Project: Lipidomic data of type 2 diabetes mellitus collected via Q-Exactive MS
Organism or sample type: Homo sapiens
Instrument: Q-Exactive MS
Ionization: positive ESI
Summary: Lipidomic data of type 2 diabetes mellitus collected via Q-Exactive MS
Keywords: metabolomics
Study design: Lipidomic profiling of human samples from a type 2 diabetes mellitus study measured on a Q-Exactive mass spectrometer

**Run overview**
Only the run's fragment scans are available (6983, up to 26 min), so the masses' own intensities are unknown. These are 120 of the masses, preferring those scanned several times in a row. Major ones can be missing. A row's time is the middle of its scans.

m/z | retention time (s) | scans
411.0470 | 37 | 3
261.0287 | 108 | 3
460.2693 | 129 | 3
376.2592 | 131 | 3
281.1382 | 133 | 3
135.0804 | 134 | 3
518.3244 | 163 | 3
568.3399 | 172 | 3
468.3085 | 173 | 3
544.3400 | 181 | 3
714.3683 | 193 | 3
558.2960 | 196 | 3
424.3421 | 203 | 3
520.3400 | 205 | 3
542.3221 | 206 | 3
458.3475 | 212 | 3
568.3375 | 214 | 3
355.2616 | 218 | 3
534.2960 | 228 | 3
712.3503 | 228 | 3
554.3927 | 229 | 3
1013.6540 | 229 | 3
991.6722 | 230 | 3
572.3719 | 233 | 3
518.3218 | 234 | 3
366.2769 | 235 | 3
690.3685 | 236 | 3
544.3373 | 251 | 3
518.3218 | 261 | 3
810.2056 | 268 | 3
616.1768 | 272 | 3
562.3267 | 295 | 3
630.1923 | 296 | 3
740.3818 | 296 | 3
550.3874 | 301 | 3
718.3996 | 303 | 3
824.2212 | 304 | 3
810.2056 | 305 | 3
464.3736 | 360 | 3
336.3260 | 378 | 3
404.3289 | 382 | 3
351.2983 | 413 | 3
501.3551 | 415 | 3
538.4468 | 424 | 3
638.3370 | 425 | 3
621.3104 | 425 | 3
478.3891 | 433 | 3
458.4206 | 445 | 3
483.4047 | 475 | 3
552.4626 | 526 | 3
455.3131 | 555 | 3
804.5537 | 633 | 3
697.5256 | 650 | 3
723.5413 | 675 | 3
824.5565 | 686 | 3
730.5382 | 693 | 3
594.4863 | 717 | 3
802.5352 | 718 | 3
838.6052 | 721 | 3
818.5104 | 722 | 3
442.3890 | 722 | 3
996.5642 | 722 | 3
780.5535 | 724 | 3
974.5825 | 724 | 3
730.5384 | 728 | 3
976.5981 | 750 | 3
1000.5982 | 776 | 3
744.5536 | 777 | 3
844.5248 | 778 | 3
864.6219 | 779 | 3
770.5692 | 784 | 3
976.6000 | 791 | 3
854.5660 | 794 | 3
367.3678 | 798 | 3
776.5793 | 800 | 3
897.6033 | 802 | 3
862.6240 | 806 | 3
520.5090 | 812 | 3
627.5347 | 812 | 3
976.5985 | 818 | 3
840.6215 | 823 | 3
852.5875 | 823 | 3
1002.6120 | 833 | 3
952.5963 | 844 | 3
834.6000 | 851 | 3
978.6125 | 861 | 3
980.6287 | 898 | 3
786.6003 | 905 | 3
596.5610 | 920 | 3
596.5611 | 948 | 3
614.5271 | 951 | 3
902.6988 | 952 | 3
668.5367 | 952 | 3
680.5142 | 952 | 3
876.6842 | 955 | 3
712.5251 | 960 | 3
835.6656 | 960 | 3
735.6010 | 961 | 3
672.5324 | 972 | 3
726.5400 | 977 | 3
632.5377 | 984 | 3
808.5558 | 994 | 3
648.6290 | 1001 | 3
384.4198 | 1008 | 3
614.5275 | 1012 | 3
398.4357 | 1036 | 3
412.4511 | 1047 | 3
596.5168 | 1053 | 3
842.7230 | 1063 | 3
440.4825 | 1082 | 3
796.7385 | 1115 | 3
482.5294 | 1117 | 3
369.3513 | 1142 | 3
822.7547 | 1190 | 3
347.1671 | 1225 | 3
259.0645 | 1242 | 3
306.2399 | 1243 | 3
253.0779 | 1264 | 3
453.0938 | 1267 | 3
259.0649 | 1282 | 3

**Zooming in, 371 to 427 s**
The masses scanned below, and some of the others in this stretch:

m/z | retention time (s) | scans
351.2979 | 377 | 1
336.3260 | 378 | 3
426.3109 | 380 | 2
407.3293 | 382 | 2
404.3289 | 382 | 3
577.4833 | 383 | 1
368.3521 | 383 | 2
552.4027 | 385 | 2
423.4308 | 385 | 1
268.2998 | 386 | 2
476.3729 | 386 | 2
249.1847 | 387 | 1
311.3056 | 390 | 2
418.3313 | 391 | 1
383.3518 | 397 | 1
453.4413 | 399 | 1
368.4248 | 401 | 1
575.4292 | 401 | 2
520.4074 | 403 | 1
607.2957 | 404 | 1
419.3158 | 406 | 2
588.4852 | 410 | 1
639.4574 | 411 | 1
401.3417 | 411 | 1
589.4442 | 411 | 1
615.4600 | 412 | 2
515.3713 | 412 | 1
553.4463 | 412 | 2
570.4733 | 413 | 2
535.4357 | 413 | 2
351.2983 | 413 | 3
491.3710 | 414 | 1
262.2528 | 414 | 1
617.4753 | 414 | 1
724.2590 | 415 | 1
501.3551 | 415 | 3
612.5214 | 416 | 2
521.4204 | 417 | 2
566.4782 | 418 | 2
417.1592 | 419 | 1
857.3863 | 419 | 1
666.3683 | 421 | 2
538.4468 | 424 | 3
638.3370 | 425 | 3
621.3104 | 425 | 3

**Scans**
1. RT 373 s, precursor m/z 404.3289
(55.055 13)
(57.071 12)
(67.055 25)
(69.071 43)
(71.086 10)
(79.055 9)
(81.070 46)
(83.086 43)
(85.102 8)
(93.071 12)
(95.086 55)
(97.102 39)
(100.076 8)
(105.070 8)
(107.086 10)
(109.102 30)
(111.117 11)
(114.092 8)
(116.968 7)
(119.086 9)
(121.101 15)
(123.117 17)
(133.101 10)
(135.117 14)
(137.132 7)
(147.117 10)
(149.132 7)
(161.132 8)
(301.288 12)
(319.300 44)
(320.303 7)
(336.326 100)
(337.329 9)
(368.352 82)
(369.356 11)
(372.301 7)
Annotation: Tentative composition C23H47ClNO2+.
Annotated peaks: 161.132: C12H17+; 149.132: C11H17+; 147.117: C11H15+; 137.132: C10H17+; 135.117: C10H15+; 133.101: C10H13+; 123.117: C9H15+; 121.101: C9H13+; 119.086: C9H11+; 114.092: C6H12NO+; 111.117: C8H15+; 109.102: C8H13+; 107.086: C8H11+; 105.070: C8H9+; 100.076: C5H10NO+; 97.102: C7H13+; 95.086: C7H11+; 93.071: C7H9+; 85.102: C6H13+; 83.086: C6H11+; 81.070: C6H9+; 79.055: C6H7+; 71.086: C5H11+; 69.071: C5H9+; 67.055: C5H7+; 57.071: C4H9+; 55.055: C4H7+

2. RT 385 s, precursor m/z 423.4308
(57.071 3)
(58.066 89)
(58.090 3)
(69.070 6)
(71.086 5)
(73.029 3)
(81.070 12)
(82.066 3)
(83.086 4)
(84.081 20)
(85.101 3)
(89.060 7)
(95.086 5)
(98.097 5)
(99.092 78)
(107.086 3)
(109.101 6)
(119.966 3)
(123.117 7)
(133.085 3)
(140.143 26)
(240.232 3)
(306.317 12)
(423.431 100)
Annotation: C27H55N2O+; most likely C27H54N2O as [M+H]+. No structure assigned.
Possible structures for C27H54N2O [M+H]+ (probability): 0.39 N-(2,2,6,6-tetramethylpiperidin-4-yl)octadecanamide, CCCCCCCCCCCCCCCCCC(=O)NC1CC(C)(C)NC(C)(C)C1; 0.61 something else
Annotated peaks: 423.431: C27H55N2O+ (precursor); 306.317: C21H40N+; 140.143: C9H18N+; 123.117: C9H15+; 109.101: C8H13+; 99.092: C5H11N2+; 98.097: C6H12N+; 95.086: C7H11+; 84.081: C5H10N+; 83.086: C6H11+; 81.070: C6H9+; 71.086: C5H11+; 69.070: C5H9+; 58.066: C3H8N+

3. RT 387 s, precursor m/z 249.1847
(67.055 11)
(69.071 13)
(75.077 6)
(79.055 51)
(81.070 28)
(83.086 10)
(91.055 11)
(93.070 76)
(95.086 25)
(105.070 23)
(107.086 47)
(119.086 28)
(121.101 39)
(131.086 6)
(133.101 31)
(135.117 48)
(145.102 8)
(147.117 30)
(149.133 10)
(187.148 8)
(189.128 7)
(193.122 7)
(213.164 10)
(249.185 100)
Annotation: Composition C16H25O2+; not identified further.
Annotated peaks: 249.185: C16H25O2+ (precursor); 213.164: C16H21+ (loss of 2 H2O); 193.122: C12H17O2+ (loss of C4H8); 189.128: C13H17O+ (loss of C3H8O); 187.148: C14H19+ (loss of C2H6O2); 149.133: C11H17+; 147.117: C11H15+; 145.102: C11H13+; 135.117: C10H15+; 133.101: C10H13+; 131.086: C10H11+; 121.101: C9H13+; 119.086: C9H11+; 107.086: C8H11+; 105.070: C8H9+; 95.086: C7H11+; 93.070: C7H9+; 91.055: C7H7+; 83.086: C6H11+; 81.070: C6H9+; 79.055: C6H7+; 69.071: C5H9+; 67.055: C5H7+

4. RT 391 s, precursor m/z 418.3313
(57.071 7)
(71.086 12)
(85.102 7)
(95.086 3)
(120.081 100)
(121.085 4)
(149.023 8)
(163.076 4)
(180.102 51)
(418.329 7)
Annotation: C26H44NO3+; most likely C26H43NO3 as [M+H]+. No structure assigned. Class: Carboxylic acids and derivatives.
Possible structures for C26H43NO3 [M+H]+ (probability): 0.24 methyl (2S)-2-(hexadecanoylamino)-3-phenylpropanoate, CCCCCCCCCCCCCCCC(=O)NC(Cc1ccccc1)C(=O)OC (in silico); 0.76 something else
Annotated peaks: 418.329: C26H44NO3+ (precursor); 180.102: C10H14NO2+; 149.023: C8H5O3+; 120.081: C8H10N+; 85.102: C6H13+; 71.086: C5H11+; 57.071: C4H9+

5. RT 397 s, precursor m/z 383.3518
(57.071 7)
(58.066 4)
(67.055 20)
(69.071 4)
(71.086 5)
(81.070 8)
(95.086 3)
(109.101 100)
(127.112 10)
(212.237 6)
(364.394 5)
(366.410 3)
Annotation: Composition C24H47O3+; not identified further. Class: Fatty Acyls.
Annotated peaks: 127.112: C8H15O+; 109.101: C8H13+; 81.070: C6H9+; 71.086: C5H11+; 69.071: C5H9+; 67.055: C5H7+; 57.071: C4H9+

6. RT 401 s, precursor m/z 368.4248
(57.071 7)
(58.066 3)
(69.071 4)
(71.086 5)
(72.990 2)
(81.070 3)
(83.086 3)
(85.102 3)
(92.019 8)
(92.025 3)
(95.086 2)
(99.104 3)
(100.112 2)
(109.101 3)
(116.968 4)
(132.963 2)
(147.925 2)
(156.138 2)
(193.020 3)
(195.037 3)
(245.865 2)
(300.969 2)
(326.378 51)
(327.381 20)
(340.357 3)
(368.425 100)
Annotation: Composition C25H54N+; not identified further. Class: Organonitrogen compounds.
Annotated peaks: 368.425: C25H54N+ (precursor); 326.378: C22H48N+ (loss of C3H6); 85.102: C6H13+; 83.086: C6H11+; 71.086: C5H11+; 69.071: C5H9+; 58.066: C3H8N+; 57.071: C4H9+

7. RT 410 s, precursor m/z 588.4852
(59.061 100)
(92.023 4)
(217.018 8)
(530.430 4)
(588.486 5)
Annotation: Tentative composition C34H62N5O3+. Another ion of the same compound would help confirm this.
Annotated peaks: 588.486: C34H62N5O3+ (precursor); 59.061: C2H7N2+

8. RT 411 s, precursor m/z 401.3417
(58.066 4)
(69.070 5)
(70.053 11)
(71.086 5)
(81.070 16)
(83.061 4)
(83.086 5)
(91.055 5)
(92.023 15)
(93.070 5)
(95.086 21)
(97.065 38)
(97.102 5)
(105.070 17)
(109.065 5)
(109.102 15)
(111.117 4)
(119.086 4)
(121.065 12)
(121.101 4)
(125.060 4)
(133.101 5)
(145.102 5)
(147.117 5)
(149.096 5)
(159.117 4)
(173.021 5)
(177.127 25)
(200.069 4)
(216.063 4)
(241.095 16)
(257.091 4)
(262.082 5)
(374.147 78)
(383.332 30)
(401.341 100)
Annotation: C27H45O2+; most likely C27H44O2 as [M+H]+. No structure assigned. Class: Steroids and steroid derivatives.
Possible structures for C27H44O2 [M+H]+ (probability): 0.24 7-alpha-hydroxy-4-cholesten-3-one, CC(C)CCCC(C)C1CCC2C3C(O)CC4=CC(=O)CCC4(C)C3CCC12C; 0.05 CC(C)CCCC(C)C1CCC2C3CCC4=CC(=O)CC(O)C4(C)C3CCC12C; 0.05 cholesta-5,7-dien-3beta,4beta-diol, CC(C)CCCC(C)C1CCC2C3=CC=C4C(O)C(O)CCC4(C)C3CCC21C; 0.04 CC(C)CCCC(C)C1CCC2C3CCC4(O)C=CC(=O)CC4(C)C3CCC12C; 0.62 something else
Annotated peaks: 401.341: C27H45O2+ (precursor); 383.332: C27H43O+ (loss of H2O); 177.127: C12H17O+; 159.117: C12H15+; 149.096: C10H13O+; 147.117: C11H15+; 145.102: C11H13+; 133.101: C10H13+; 125.060: C7H9O2+; 121.101: C9H13+; 121.065: C8H9O+; 119.086: C9H11+; 111.117: C8H15+; 109.102: C8H13+; 109.065: C7H9O+; 105.070: C8H9+; 97.102: C7H13+; 97.065: C6H9O+; 95.086: C7H11+; 93.070: C7H9+; 91.055: C7H7+; 83.086: C6H11+; 81.070: C6H9+; 71.086: C5H11+; 69.070: C5H9+

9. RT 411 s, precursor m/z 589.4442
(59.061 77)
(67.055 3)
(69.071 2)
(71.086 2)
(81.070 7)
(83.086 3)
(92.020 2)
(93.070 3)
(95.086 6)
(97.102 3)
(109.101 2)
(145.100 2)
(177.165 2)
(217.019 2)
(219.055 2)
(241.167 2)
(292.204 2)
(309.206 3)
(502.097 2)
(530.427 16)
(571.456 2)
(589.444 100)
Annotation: Small ions: 95.086 C7H11+, 81.070 C6H9+.

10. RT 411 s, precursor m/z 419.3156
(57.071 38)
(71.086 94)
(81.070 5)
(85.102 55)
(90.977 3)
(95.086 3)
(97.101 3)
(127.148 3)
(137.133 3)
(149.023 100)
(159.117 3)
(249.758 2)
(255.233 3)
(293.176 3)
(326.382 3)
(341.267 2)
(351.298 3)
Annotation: C26H43O4+; most likely C26H42O4 as [M+H]+. No structure assigned. Class: Benzene and substituted derivatives.
Annotated peaks: 149.023: C8H5O3+; 85.102: C6H13+; 81.070: C6H9+; 71.086: C5H11+; 57.071: C4H9+

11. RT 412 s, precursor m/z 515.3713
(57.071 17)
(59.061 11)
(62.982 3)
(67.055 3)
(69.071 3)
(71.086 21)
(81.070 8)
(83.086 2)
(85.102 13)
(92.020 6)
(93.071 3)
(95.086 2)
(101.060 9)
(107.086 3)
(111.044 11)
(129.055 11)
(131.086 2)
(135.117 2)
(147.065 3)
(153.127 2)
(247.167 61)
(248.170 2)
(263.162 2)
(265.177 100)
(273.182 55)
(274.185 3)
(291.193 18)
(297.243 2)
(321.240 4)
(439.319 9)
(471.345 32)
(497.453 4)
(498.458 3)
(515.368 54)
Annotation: Small ions: 129.055 C6H9O3+, 111.044 C6H7O2+, 101.060 C5H9O2+, 85.102 C6H13+, 81.070 C6H9+, 71.086 C5H11+.

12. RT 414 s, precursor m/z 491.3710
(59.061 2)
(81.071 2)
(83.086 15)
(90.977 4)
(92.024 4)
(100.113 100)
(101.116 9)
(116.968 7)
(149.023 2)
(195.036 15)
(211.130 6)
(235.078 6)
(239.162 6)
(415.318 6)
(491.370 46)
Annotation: Tentative composition C28H52NaO5+. Another ion of the same compound would help confirm this. Some main peaks are unassigned, so the spectrum may be mixed.

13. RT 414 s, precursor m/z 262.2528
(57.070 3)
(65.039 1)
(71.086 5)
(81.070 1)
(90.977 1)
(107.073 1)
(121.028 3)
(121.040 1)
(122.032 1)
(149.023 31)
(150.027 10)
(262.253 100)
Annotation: Small ions: 71.086 C5H11+, 57.070 C4H9+.

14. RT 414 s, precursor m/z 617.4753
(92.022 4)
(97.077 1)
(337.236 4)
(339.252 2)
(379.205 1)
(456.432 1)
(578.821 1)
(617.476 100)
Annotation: Tentative composition C36H66NaO6+.

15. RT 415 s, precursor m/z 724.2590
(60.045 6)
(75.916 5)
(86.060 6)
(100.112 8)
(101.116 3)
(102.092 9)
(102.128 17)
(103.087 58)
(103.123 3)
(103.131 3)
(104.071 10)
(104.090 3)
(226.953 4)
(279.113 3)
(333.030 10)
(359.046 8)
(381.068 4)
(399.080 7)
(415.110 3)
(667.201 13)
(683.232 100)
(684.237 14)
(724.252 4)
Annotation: Small ions: 104.071 C4H10NO2+, 103.087 C4H11N2O+, 102.128 C6H16N+, 102.092 C5H12NO+, 100.112 C6H14N+, 86.060 C4H8NO+.

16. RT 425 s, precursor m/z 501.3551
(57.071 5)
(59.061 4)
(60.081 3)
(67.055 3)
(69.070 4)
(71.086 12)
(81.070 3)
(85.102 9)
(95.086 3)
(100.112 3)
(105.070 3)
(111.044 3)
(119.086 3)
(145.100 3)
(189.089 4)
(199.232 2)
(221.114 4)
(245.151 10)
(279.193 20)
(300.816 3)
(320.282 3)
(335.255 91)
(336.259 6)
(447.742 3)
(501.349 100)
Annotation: Small ions: 85.102 C6H13+, 71.086 C5H11+.

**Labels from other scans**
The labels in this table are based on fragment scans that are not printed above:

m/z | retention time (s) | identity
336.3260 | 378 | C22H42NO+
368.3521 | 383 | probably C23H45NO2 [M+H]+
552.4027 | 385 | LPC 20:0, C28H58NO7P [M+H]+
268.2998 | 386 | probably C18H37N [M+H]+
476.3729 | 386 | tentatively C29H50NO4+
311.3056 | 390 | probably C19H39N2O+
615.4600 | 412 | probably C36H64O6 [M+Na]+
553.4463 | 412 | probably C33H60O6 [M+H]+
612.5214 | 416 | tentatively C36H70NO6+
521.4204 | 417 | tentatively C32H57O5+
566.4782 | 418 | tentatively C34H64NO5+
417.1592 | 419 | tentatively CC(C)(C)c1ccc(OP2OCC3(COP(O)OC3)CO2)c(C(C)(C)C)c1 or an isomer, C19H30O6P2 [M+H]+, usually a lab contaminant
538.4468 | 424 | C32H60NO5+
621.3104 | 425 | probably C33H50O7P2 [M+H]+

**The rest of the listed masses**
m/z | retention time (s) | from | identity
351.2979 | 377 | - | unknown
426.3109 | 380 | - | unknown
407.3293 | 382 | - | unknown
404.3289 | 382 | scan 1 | tentatively C23H47ClNO2+
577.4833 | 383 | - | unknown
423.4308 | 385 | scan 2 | probably C27H54N2O [M+H]+
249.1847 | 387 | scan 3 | C16H25O2+
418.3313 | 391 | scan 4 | probably C26H43NO3 [M+H]+
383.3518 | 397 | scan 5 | C24H47O3+
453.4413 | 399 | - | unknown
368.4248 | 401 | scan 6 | C25H54N+
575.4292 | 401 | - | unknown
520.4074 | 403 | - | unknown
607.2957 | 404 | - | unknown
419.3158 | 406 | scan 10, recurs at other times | probably C26H42O4 [M+H]+ (perhaps background, or a peak's tail)
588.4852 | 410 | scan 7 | tentatively C34H62N5O3+
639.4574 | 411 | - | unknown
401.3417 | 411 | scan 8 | probably C27H44O2 [M+H]+
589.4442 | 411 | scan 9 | unknown
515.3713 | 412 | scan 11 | unknown
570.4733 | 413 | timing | probably [M+NH4]+ of the molecule that gives 553.4463 (C33H60O6)
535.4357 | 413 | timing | probably [M+H-H2O]+ of the molecule that gives 553.4463 (C33H60O6)
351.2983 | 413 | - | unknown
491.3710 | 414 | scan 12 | tentatively C28H52NaO5+ (the spectrum may be mixed)
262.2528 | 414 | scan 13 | unknown
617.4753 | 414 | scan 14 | tentatively C36H66NaO6+
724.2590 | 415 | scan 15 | unknown
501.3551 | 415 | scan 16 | unknown
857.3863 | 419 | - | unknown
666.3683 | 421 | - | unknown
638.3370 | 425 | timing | probably [M+NH4]+ of the molecule that gives 621.3104 (C33H50O7P2)

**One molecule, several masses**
- At 412 s, 3 masses probably come from one molecule, C33H60O6: 553.4463 [M+H]+, 570.4733 [M+NH4]+ and 535.4357 [M+H-H2O]+.
- At 425 s, 2 masses probably come from one molecule, C33H50O7P2: 621.3104 [M+H]+ and 638.3370 [M+NH4]+.